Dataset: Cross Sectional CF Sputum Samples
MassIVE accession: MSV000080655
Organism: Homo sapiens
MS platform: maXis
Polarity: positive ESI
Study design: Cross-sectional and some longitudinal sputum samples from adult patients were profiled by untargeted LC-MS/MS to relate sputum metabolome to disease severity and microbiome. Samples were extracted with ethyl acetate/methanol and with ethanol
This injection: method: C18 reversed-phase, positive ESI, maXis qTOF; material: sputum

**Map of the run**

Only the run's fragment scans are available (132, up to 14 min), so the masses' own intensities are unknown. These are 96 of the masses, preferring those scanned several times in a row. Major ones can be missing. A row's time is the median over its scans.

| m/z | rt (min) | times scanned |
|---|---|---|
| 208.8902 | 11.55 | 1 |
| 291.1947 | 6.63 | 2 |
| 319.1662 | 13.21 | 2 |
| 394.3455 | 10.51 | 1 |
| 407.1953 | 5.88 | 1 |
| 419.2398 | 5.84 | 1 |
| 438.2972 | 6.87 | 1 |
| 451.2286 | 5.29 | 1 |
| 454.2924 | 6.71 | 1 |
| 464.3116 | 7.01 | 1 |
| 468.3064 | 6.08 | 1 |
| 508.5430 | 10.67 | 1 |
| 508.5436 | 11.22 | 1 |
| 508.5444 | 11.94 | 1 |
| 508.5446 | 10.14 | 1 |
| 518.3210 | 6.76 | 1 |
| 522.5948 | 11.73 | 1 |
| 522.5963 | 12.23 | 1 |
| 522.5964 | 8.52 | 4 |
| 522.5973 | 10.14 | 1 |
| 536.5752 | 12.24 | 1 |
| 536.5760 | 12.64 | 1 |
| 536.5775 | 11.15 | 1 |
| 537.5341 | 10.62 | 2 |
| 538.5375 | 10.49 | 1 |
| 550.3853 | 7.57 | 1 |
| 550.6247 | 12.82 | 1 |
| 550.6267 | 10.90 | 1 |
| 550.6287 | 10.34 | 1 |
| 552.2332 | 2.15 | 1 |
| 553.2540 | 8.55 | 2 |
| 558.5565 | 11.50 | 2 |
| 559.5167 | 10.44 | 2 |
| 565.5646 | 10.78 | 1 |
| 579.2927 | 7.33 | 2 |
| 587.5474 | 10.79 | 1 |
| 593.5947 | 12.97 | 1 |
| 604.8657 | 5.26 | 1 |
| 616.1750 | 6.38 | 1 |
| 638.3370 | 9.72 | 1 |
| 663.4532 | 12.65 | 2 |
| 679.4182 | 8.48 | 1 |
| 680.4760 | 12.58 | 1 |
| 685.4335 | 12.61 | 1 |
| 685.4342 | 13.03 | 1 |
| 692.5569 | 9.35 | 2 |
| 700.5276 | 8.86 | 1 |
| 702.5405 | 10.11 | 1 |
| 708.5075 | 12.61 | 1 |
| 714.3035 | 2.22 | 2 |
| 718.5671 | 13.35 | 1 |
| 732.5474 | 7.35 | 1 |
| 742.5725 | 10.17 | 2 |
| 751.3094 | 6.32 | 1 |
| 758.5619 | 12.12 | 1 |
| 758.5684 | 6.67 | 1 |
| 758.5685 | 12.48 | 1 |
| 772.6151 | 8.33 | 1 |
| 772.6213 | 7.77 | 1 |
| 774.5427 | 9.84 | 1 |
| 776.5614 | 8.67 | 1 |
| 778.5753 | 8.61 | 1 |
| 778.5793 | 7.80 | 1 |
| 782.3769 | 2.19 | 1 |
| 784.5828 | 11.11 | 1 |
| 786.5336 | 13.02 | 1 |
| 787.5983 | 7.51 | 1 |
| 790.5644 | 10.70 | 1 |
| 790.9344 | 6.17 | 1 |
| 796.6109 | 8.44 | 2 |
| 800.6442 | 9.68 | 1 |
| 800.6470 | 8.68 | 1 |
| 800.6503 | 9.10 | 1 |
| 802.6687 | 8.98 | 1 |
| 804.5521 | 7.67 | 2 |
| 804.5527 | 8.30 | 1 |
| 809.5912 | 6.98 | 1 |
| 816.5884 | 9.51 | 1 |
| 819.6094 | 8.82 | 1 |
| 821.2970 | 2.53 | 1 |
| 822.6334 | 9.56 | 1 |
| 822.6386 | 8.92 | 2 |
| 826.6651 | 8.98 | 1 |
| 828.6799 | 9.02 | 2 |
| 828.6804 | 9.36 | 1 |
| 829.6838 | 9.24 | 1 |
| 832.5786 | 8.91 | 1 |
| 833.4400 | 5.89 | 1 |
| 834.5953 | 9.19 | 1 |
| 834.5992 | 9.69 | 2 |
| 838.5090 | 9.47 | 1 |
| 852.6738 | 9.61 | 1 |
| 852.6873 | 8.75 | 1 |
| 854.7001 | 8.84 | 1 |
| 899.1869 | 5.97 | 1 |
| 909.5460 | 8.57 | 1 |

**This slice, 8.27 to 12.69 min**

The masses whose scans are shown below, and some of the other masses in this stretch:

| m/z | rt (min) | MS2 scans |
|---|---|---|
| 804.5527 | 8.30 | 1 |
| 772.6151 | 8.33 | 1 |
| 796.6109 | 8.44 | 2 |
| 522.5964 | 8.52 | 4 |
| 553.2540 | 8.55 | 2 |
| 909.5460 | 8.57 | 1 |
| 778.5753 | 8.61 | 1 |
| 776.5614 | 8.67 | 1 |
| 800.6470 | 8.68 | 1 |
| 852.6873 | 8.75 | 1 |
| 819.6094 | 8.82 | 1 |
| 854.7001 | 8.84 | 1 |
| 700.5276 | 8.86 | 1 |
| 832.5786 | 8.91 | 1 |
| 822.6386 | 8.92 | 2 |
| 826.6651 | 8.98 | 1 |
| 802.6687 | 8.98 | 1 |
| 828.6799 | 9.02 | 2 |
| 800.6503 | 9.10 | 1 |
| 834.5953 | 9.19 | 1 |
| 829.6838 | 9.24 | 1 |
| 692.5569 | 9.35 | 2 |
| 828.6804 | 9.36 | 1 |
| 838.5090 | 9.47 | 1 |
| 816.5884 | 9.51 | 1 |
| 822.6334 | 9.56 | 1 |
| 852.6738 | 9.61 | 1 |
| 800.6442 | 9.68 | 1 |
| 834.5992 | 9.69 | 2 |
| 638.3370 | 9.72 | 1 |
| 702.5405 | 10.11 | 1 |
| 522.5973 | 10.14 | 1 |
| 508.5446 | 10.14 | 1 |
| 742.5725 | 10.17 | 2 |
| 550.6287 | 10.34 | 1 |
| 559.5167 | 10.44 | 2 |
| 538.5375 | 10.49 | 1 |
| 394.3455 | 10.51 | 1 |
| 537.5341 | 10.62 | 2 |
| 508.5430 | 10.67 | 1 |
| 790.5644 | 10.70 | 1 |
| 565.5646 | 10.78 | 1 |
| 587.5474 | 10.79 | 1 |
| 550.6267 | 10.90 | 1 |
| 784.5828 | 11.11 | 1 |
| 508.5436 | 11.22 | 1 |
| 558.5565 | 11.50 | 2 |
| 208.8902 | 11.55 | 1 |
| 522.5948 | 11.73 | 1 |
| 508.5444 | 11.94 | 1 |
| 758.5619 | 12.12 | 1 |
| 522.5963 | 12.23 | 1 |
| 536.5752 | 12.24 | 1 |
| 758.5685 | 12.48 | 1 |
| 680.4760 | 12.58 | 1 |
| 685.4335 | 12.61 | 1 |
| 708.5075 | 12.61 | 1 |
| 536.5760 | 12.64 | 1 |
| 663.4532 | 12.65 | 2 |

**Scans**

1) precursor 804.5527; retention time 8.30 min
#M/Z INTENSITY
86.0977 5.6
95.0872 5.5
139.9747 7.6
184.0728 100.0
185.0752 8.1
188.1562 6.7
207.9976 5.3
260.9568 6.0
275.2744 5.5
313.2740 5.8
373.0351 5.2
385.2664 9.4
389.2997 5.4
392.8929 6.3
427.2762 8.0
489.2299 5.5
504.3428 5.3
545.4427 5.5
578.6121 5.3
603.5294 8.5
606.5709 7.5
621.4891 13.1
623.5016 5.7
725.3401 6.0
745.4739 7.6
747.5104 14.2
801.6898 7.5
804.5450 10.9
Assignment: Likely the lipid PC 38:7 (C46H78NO8P, [M+H]+).
Fragment ions:
- 139.9747 = CH3NO5P+
- 275.2744 = C20H35+
- 313.2740 = C19H37O3+
- 504.3428 = C26H51NO6P+
- 804.5450 = C46H79NO8P+ precursor

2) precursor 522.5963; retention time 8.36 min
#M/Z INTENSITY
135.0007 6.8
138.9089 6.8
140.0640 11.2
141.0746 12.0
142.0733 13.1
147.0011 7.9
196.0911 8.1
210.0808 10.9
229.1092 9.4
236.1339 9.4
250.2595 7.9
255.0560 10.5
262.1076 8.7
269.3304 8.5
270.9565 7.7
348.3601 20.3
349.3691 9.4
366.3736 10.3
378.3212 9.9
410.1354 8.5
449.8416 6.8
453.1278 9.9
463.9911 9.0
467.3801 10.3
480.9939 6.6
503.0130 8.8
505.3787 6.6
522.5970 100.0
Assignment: Ion formula probably C36H76N+.

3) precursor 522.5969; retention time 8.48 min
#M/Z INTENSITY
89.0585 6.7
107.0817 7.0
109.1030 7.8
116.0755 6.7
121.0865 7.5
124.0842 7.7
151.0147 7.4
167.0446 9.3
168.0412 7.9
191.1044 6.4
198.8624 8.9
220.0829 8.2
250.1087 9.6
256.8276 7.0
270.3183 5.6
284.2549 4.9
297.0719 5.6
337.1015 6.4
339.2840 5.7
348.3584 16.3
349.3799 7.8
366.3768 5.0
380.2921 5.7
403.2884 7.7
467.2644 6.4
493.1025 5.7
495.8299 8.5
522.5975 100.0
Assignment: Ion formula probably C36H76N+.

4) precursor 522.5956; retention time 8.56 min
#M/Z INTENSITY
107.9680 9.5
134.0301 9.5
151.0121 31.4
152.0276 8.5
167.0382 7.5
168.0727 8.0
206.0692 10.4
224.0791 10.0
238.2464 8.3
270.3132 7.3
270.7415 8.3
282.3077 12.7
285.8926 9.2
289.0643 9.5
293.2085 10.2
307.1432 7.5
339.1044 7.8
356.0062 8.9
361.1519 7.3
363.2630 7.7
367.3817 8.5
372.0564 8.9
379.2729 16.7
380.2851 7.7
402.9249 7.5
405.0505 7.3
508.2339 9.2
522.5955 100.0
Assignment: Ion formula probably C36H76N+. A better scan would help confirm this.

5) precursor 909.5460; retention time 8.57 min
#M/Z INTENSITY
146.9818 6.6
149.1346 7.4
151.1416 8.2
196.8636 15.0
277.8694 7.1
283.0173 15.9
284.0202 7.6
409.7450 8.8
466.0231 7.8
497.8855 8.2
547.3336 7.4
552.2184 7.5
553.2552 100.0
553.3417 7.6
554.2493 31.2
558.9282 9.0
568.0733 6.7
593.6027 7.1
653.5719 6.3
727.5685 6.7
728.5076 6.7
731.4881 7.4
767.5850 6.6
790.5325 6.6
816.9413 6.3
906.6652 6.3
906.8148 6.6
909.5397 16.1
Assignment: Likely formula C47H83O13P ([M+Na]+, ion C47H83NaO13P+).
Fragment ions:
- 146.9818 = C2H5NaO4P+
- 553.3417 = C32H51NaO4P+
- 909.5397 = C47H83NaO13P+ precursor

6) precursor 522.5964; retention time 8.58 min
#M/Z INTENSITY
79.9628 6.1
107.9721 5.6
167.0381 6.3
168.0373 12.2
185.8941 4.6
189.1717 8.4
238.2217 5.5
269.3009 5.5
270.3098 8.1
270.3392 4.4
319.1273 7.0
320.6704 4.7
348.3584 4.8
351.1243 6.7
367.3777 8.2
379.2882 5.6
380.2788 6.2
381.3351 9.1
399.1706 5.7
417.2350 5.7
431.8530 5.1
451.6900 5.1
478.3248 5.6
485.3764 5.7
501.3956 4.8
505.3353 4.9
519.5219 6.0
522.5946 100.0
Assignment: Ion formula probably C36H76N+.

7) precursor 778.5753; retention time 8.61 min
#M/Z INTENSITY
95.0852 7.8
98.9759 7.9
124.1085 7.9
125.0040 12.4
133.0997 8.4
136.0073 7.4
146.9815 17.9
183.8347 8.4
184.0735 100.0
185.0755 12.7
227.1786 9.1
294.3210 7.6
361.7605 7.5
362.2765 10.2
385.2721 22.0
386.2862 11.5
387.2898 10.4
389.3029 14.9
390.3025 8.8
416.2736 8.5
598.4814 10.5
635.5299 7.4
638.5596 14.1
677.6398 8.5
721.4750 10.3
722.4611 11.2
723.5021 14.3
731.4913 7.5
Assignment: Ion formula probably C45H81NO7P+. Class: Glycerophospholipids.
Fragment ions:
- 95.0852 = C7H11+
- 227.1786 = C17H23+
- 386.2862 = C28H36N+
- 387.2898 = C25H39O3+
- 389.3029 = C25H41O3+
- 390.3025 = C24H40NO3+
- 638.5596 = C39H77NO3P+ (C6H4O4 lost)

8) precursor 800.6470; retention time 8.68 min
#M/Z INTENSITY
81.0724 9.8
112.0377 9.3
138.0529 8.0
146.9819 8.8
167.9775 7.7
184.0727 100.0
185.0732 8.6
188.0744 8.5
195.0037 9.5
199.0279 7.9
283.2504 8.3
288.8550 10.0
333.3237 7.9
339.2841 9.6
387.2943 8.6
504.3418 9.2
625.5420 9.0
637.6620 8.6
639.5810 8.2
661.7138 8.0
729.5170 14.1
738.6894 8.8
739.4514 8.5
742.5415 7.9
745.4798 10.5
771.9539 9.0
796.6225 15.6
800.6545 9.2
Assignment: A weak lead: PC O-38:2, C46H90NO7P, [M+H]+. A better scan would help confirm this.
Fragment ions:
- 504.3418 = C26H51NO6P+
- 639.5810 = C40H80O3P+ (C6H11NO4 lost)
- 800.6545 = C46H91NO7P+ precursor

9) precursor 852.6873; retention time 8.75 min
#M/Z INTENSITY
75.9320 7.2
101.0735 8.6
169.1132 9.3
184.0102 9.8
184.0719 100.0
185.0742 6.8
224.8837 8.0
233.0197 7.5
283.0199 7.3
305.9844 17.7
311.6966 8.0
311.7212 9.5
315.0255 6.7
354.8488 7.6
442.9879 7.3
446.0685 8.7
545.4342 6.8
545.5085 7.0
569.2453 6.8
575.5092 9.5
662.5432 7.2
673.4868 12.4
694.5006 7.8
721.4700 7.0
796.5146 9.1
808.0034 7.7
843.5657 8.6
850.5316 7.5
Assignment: [M+H]+ of PC O-42:4, C50H94NO7P (rule-based lipid annotation). Sum composition; the individual chains are not resolved.
Fragment ions:
- 233.0197 = C8H10O6P+
- 545.4342 = C31H62O5P+

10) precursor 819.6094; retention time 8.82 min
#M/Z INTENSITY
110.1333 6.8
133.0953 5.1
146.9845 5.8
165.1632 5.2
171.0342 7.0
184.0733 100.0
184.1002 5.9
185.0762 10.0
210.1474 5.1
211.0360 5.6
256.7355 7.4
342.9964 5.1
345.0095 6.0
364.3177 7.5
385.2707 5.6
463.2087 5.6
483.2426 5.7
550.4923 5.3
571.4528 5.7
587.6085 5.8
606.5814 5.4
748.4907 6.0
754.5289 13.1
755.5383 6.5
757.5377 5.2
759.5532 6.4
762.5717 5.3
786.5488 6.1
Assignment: A weak lead: PC O-40:7, C48H84NO7P, [M+H]+. What was isolated is the M+1 isotope of that ion.

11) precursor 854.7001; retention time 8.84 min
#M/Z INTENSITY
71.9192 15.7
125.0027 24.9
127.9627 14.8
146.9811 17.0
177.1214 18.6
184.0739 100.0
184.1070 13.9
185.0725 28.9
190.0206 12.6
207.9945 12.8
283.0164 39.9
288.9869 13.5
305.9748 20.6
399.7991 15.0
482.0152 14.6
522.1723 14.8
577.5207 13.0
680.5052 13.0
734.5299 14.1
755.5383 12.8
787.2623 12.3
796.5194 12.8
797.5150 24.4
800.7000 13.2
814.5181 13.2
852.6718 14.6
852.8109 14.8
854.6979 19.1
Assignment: Ion formula probably C50H97NO7P+. A better scan would help confirm this.

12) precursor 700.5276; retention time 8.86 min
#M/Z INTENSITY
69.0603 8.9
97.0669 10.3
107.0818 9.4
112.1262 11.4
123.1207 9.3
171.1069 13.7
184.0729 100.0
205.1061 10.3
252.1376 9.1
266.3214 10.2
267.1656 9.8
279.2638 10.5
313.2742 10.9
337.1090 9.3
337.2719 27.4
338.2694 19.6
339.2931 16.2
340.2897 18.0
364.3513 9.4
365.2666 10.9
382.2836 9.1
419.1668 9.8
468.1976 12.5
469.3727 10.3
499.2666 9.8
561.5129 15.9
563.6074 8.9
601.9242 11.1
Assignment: Ion formula probably C39H75NO7P+. Class: Glycerophospholipids.
Fragment ions:
- 313.2742 = C19H37O3+
- 337.2719 = C21H37O3+
- 338.2694 = C20H36NO3+
- 339.2931 = C24H37N+•
- 365.2666 = C22H37O4+

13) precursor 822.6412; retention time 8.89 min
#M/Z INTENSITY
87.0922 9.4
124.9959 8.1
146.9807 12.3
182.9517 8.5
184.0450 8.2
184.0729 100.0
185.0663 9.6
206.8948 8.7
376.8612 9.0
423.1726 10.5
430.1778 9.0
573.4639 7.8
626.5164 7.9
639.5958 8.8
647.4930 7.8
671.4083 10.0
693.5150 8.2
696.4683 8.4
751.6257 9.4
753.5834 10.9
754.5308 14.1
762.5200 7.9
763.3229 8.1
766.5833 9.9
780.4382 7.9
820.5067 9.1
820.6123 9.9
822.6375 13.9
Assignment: Likely the lipid PC O-40:5 (C48H88NO7P, [M+H]+). A better scan would help confirm this.
Fragment ions:
- 573.4639 = C33H66O5P+
- 626.5164 = C40H68NO4+
- 753.5834 = C44H82O7P+ (C4H7N lost)
- 822.6375 = C48H89NO7P+ precursor

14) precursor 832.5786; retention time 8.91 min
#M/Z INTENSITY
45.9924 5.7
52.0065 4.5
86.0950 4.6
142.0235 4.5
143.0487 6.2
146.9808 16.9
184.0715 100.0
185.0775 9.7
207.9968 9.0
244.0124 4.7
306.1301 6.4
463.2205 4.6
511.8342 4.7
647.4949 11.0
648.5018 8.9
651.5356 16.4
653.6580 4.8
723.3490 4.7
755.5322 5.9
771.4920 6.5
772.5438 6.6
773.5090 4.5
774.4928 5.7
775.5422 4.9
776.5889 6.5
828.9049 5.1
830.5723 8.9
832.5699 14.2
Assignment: Ion formula probably C46H84NNaO8P+. A better scan would help confirm this.
Fragment ions:
- 143.0487 = C10H7O+
- 146.9808 = C2H5NaO4P+
- 207.9968 = C3H8NNaO6P+
- 463.2205 = C23H37NaO6P+
- 773.5090 = C43H75NaO8P+ (C3H9N lost)
- 776.5889 = C44H84NNaO6P+ (C2O2 lost)

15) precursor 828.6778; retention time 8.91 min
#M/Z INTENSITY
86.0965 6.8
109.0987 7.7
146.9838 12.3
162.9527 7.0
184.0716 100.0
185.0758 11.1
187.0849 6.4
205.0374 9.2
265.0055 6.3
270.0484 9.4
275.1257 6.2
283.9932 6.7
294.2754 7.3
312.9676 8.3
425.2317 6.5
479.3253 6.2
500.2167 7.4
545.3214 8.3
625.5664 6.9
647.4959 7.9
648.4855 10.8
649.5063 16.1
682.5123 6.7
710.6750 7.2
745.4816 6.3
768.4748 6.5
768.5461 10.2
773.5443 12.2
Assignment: A weak lead: PC O-40:2, C48H94NO7P, [M+H]+. A better scan would help confirm this.
Fragment ions:
- 86.0965 = C5H12N+
- 146.9838 = C4H4O4P+
- 275.1257 = C9H24O7P+
- 625.5664 = C39H78O3P+

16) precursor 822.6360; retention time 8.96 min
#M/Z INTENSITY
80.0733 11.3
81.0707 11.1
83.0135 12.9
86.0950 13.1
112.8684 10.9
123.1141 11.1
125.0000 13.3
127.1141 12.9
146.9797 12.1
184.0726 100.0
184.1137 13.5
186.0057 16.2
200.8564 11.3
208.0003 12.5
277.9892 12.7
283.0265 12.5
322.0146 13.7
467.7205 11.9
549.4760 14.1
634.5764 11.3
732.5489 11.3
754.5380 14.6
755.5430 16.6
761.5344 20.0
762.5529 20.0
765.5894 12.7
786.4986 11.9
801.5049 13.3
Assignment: Likely the lipid PC O-40:5 (C48H88NO7P, [M+H]+).

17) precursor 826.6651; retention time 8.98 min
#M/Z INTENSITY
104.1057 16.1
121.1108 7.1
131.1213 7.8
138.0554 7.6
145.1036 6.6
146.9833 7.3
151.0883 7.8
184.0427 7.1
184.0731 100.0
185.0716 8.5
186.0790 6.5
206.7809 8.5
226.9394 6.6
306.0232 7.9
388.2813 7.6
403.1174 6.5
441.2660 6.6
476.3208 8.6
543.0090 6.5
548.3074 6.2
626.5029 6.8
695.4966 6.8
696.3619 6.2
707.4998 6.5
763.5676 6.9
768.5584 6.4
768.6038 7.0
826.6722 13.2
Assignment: A weak lead: PC O-40:3, C48H92NO7P, [M+H]+.
Fragment ions:
- 138.0554 = C7H8NO2+
- 146.9833 = C4H4O4P+
- 826.6722 = C48H93NO7P+ precursor

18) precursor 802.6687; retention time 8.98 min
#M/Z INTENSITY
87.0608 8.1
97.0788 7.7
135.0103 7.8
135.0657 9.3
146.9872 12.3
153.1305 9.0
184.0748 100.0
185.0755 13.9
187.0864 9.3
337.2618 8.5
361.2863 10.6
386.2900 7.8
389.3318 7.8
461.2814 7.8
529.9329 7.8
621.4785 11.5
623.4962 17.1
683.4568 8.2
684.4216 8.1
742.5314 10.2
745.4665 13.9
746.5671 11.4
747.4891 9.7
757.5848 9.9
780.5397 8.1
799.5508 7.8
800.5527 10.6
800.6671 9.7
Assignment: Level 3: PC O-38:1 | C46H92NO7P | [M+H]+.
Fragment ions:
- 135.0657 = C5H11O4+

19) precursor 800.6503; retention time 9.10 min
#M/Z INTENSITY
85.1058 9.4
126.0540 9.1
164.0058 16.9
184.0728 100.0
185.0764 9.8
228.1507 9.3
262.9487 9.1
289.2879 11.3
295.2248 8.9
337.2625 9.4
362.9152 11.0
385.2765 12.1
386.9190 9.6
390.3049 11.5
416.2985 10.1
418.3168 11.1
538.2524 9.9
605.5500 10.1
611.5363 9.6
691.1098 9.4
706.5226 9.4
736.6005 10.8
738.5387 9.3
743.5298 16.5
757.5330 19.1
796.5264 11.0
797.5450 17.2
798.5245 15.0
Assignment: A weak lead: PC O-38:2, C46H90NO7P, [M+H]+.
Fragment ions:
- 126.0540 = C6H8NO2+
- 289.2879 = C21H37+
- 295.2248 = C18H31O3+
- 605.5500 = C39H73O4+ (C7H18NO3P lost)
- 736.6005 = C44H83NO5P+

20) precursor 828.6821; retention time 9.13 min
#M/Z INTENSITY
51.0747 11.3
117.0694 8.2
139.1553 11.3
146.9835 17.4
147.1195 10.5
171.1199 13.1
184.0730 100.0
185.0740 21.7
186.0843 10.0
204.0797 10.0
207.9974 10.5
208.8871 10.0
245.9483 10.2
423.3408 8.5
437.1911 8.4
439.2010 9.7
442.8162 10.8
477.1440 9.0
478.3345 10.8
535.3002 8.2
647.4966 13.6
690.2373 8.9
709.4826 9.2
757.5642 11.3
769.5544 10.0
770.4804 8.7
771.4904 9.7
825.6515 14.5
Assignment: A weak lead: PC O-40:2, C48H94NO7P, [M+H]+.

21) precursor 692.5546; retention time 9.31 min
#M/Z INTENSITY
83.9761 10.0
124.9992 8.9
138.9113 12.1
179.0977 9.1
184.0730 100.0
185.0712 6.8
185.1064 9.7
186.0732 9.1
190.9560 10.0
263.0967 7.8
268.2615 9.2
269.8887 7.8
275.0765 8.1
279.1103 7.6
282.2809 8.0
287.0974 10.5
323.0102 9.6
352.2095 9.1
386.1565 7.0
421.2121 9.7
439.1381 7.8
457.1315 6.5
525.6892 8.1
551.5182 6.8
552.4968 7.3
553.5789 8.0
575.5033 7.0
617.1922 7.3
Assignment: [M+H]+ of PC O-30:0, C38H78NO7P (rule-based lipid annotation).
Fragment ions:
- 124.9992 = C2H6O4P+
- 268.2615 = C17H34NO+
- 282.2809 = C18H36NO+
- 552.4968 = C34H66NO4+
- 575.5033 = C37H67O4+

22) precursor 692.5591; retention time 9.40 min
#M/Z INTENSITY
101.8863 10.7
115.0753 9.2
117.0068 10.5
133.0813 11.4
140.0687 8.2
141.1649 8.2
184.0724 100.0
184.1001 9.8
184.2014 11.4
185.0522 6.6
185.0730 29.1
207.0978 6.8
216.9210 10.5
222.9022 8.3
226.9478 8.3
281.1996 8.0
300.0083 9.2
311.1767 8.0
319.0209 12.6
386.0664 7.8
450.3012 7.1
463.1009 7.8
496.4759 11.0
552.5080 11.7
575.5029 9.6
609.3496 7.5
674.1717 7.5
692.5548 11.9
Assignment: Lipid: PC O-30:0 (C38H78NO7P, [M+H]+).
Fragment ions:
- 115.0753 = C6H11O2+
- 141.1649 = C10H21+
- 311.1767 = C17H28O3P+
- 575.5029 = C37H67O4+
- 692.5548 = C38H79NO7P+ precursor

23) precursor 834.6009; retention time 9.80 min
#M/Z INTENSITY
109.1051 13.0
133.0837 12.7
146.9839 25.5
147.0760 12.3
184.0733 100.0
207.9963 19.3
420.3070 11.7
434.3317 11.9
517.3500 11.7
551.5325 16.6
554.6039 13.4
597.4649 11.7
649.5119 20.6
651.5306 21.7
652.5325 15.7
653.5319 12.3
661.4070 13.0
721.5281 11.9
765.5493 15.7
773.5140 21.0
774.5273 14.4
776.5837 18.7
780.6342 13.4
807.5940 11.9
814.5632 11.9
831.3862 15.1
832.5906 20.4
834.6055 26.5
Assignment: A weak lead: PC 40:6, C48H84NO8P, [M+H]+.

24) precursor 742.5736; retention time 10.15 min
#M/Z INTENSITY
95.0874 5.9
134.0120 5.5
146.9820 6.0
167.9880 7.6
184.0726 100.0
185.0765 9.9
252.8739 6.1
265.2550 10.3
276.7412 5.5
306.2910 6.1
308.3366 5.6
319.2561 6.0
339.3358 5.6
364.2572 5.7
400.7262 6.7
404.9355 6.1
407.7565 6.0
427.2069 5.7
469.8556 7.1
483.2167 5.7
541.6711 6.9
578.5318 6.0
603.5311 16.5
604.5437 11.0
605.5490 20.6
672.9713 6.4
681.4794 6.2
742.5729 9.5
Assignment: Likely formula C42H80NO7P ([M+H]+, ion C42H81NO7P+).
Fragment ions:
- 578.5318 = C40H68NO+
- 603.5311 = C39H71O4+ (C3H10NO3P lost)
- 604.5437 = C35H75NO4P+ (C7H6O3 lost)
- 605.5490 = C39H73O4+ (C3H8NO3P lost)
- 742.5729 = C42H81NO7P+ precursor

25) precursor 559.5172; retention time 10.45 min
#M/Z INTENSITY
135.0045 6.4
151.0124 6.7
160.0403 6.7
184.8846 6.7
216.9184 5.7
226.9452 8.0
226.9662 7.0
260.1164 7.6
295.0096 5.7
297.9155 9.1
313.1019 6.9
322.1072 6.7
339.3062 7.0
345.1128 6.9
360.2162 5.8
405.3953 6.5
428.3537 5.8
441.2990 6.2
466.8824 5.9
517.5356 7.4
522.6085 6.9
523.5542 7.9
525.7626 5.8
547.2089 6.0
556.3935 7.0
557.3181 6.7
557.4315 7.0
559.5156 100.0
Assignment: Ion formula probably C34H68N2NaO2+. Another ion of the same compound would help confirm this.

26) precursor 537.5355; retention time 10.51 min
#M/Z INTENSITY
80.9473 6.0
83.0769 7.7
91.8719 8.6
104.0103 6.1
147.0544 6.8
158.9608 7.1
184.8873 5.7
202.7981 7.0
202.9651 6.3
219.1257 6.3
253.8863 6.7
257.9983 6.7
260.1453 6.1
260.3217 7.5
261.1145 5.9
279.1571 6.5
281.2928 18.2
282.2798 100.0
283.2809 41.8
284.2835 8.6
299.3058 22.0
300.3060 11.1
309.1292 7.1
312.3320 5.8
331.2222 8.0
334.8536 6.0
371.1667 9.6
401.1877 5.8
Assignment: Likely formula C34H68N2O2 ([M+H]+, ion C34H69N2O2+). Class: Fatty Acyls.
Fragment ions:
- 282.2798 = C18H36NO+
- 299.3058 = C18H39N2O+
Possible structures for C34H68N2O2 [M+H]+ (probability):
- N-[2-(hexadecanoylamino)ethyl]hexadecanamide, CCCCCCCCCCCCCCCC(=O)NCCNC(=O)CCCCCCCCCCCCCCC 0.29
- 2-hexyl-N-[2-(2-hexyldecanoylamino)ethyl]decanamide, CCCCCCCCC(CCCCCC)C(=O)NCCNC(=O)C(CCCCCC)CCCCCCCC 0.04
- other 0.67

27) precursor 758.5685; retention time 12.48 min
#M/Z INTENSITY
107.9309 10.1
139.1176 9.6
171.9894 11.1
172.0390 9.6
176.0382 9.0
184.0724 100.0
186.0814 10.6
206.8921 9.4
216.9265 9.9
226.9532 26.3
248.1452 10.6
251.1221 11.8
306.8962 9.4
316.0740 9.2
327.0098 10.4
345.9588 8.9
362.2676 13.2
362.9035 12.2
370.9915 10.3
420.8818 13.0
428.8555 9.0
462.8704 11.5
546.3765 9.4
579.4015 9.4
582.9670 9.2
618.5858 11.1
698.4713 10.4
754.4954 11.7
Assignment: [M+H]+ of PC 34:2, C42H80NO8P (rule-based lipid annotation).
Fragment ions:
- 172.0390 = C10H6NO2+
- 362.2676 = C22H36NO3+
- 579.4015 = C30H60O8P+ (C12H21N lost)

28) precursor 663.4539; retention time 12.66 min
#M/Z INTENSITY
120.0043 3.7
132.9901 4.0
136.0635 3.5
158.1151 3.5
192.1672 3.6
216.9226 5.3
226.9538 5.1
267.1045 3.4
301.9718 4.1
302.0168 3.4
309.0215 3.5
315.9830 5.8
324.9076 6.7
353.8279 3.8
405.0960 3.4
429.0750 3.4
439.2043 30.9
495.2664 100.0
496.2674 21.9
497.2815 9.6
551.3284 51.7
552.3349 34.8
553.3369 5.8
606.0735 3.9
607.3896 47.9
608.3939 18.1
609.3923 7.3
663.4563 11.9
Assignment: Likely Tris(2,4-di-tert-butylphenyl)phosphate, CC(C)(C)c1ccc(OP(=O)(Oc2ccc(C(C)(C)C)cc2C(C)(C)C)Oc2ccc(C(C)(C)C)cc2C(C)(C)C)c(C(C)(C)C)c1 (C42H63O4P, [M+H]+). Class: Organic phosphoric acids and derivatives.
Fragment ions:
- 439.2043 = C26H32O4P+
- 495.2664 = C30H40O4P+ (C12H24 lost)
- 497.2815 = C30H42O4P+ (C12H22 lost)
- 551.3284 = C34H48O4P+ (C8H16 lost)
- 552.3349 = C34H49O4P+•
- 607.3896 = C38H56O4P+ (C4H8 lost)
- 663.4563 = C42H64O4P+ precursor
Possible structures for C42H63O4P [M+H]+ (probability):
- Tris(2,4-di-tert-butylphenyl)phosphate, CC(C)(C)c1ccc(OP(=O)(Oc2ccc(C(C)(C)C)cc2C(C)(C)C)Oc2ccc(C(C)(C)C)cc2C(C)(C)C)c(C(C)(C)C)c1 0.80
- other 0.20

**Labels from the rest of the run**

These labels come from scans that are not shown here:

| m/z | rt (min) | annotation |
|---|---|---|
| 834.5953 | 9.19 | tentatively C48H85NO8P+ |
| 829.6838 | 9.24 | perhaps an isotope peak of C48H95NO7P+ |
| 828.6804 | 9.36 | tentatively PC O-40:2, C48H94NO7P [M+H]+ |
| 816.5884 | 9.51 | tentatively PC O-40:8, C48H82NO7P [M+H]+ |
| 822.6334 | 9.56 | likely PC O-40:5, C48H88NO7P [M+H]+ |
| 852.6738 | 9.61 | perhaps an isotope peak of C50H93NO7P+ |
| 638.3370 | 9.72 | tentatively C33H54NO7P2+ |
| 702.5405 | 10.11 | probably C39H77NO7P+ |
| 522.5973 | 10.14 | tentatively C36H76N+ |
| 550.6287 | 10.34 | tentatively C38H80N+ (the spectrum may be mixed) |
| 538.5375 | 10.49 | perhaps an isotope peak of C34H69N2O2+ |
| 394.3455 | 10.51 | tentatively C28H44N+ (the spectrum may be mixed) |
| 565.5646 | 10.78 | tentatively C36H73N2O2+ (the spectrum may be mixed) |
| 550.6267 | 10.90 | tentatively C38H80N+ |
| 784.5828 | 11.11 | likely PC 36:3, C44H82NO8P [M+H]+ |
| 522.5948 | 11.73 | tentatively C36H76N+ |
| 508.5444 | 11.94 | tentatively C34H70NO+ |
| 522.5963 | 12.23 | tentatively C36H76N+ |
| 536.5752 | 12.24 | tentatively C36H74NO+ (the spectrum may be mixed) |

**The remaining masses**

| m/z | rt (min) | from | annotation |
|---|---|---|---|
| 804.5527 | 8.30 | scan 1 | likely PC 38:7, C46H78NO8P [M+H]+ |
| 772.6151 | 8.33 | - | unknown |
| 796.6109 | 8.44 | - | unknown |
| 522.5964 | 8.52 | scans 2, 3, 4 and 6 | tentatively C36H76N+ |
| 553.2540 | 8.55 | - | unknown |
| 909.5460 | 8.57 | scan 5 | probably C47H83O13P [M+Na]+ |
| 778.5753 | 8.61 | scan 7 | tentatively C45H81NO7P+ |
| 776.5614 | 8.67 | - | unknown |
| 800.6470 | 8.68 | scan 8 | tentatively PC O-38:2, C46H90NO7P [M+H]+ |
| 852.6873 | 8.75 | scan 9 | PC O-42:4, C50H94NO7P [M+H]+ |
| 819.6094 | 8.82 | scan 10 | perhaps an isotope peak of C48H85NO7P+ |
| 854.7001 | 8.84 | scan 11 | tentatively C50H97NO7P+ |
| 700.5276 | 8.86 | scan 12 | tentatively C39H75NO7P+ |
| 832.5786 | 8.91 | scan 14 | tentatively C46H84NNaO8P+ |
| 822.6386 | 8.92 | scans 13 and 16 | likely PC O-40:5, C48H88NO7P [M+H]+ |
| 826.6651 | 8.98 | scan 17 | tentatively PC O-40:3, C48H92NO7P [M+H]+ |
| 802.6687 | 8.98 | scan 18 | PC O-38:1, C46H92NO7P [M+H]+ |
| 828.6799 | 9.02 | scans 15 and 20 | tentatively PC O-40:2, C48H94NO7P [M+H]+ |
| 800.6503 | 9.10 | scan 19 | tentatively PC O-38:2, C46H90NO7P [M+H]+ |
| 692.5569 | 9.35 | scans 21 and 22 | PC O-30:0, C38H78NO7P [M+H]+ |
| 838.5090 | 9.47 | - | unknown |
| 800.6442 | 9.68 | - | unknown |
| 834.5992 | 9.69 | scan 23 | tentatively PC 40:6, C48H84NO8P [M+H]+ |
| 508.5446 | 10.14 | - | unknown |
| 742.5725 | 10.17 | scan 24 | probably C42H80NO7P [M+H]+ |
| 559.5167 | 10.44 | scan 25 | tentatively C34H68N2NaO2+ |
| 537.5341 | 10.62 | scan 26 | probably C34H68N2O2 [M+H]+ |
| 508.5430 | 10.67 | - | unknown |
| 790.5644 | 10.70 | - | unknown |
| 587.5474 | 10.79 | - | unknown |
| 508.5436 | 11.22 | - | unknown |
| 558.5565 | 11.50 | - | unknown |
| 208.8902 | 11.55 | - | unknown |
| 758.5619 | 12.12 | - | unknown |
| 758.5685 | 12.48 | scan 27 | PC 34:2, C42H80NO8P [M+H]+ |
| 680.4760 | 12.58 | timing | probably [M+NH4]+ of the molecule that gives 663.4532 (likely Tris(2,4-di-tert-butylphenyl)phosphate), usually a lab contaminant |
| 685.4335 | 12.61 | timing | probably [M+Na]+ of the molecule that gives 663.4532 (likely Tris(2,4-di-tert-butylphenyl)phosphate), usually a lab contaminant |
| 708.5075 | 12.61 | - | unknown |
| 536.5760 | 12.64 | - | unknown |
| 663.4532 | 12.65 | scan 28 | likely Tris(2,4-di-tert-butylphenyl)phosphate, C42H63O4P [M+H]+, usually a lab contaminant |

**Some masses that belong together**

- At 12.65 min, 3 masses probably come from one molecule, likely Tris(2,4-di-tert-butylphenyl)phosphate (C42H63O4P), usually a lab contaminant: 663.4532 [M+H]+, 685.4335 [M+Na]+ and 680.4760 [M+NH4]+.